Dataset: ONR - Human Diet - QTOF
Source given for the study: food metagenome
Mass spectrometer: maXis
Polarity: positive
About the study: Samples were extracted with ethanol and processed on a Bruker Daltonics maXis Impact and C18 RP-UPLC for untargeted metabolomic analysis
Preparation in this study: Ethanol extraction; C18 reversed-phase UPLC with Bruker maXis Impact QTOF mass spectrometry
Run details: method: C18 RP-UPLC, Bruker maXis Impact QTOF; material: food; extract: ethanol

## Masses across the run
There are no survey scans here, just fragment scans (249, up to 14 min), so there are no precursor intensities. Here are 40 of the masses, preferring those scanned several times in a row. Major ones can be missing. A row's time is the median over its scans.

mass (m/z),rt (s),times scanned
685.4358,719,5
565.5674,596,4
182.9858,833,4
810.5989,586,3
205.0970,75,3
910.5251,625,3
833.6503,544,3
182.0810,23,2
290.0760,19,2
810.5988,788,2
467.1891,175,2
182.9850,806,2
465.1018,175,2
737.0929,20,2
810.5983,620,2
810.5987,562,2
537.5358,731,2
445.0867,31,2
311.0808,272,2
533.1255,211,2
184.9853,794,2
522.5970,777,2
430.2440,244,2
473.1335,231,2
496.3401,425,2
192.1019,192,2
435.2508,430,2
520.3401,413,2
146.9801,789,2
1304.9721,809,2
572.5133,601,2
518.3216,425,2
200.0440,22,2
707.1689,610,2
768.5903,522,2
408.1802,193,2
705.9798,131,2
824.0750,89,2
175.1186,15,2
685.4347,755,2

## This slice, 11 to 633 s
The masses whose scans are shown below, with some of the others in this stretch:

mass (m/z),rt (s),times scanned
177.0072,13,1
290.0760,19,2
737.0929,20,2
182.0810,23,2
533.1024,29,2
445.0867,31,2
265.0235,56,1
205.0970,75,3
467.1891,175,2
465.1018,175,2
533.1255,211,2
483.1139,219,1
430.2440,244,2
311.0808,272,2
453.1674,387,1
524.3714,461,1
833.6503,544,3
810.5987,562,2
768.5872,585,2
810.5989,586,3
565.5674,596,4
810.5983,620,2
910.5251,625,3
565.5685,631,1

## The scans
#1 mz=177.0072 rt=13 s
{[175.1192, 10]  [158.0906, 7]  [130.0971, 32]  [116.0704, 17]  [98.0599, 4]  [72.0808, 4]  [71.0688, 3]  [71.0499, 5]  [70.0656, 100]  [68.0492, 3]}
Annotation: No formula scored well. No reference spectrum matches.

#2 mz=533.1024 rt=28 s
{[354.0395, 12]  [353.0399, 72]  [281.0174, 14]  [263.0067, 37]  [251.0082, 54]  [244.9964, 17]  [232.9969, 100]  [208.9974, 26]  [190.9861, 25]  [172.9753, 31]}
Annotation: Mass differences fit C6H12O6 to 353.0399, C12H20O10 to 208.9974. No formula scored well. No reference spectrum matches.

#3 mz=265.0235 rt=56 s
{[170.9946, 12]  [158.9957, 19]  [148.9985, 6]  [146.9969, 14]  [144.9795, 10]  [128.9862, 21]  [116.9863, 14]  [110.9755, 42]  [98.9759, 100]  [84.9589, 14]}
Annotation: Probably not a sample metabolite as such: calcium adduct ion, CaC8H12NO5Na+. (p = 0.61)

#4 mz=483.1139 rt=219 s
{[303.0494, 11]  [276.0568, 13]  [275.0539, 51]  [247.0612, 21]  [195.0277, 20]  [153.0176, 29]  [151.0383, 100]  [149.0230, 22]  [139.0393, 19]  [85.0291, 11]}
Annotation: Mass differences fit C6H12O6 to 303.0494. Small ions: 139.0393 C7H7O3+. No formula scored well. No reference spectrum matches.

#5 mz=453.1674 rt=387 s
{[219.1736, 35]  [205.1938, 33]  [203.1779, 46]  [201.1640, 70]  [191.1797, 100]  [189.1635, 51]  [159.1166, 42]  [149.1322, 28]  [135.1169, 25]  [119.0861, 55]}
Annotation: Small ions: 159.1166 C12H15+, 149.1322 C11H17+, 135.1169 C10H15+. No formula scored well. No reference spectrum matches.

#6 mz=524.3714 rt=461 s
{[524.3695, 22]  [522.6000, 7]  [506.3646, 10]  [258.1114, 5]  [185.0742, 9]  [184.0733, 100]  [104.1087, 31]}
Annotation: Ion formula C26H55NO7P+; adduct and structure open. (p = 0.98). Class: Glycerophospholipids. This scan alone may not settle the call.
Peak formulas, by exact mass: m/z 184.0733 C5H15NO4P+ | m/z 524.3695 C26H55NO7P+ precursor

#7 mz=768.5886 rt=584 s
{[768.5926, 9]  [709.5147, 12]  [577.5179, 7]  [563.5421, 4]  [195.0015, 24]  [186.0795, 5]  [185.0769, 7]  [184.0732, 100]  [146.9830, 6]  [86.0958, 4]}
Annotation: Likely the lipid PC O-36:4 (C44H82NO7P, [M+H]+). This scan alone may not settle the call. (p = 0.83).
Peak formulas, by exact mass: m/z 146.9830 C4H4O4P+ | m/z 184.0732 C5H15NO4P+ | m/z 577.5179 C37H69O4+ | m/z 709.5147 C41H74O7P+ (C3H9N lost) | m/z 768.5926 C44H83NO7P+ precursor

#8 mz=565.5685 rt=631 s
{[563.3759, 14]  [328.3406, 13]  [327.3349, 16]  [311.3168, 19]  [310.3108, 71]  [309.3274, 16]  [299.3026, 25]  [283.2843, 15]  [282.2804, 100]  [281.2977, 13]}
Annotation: Tentative composition C36H73N2O2+. This spectrum alone may not be enough to confirm it.

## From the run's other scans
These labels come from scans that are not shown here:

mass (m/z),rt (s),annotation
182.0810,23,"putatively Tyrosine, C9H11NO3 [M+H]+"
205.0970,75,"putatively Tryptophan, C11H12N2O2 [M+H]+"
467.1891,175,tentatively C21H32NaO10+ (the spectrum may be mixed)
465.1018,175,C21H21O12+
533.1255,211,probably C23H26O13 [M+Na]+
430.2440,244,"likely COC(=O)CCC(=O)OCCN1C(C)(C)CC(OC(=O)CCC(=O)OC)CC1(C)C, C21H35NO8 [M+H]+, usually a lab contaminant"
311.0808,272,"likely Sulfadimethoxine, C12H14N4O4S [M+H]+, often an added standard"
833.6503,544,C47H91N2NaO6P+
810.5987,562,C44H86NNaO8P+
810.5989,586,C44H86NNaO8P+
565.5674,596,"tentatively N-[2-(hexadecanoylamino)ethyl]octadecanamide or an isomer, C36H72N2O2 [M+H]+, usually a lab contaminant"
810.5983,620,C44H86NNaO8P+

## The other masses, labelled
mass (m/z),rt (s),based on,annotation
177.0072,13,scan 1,unknown
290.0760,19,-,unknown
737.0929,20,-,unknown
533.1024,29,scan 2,unknown
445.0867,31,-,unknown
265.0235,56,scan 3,probably a calcium adduct ion
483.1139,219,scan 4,unknown
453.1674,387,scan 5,unknown
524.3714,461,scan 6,probably C26H55NO7P+
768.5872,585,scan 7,"likely PC O-36:4, C44H82NO7P [M+H]+"
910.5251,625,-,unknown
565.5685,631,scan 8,tentatively C36H73N2O2+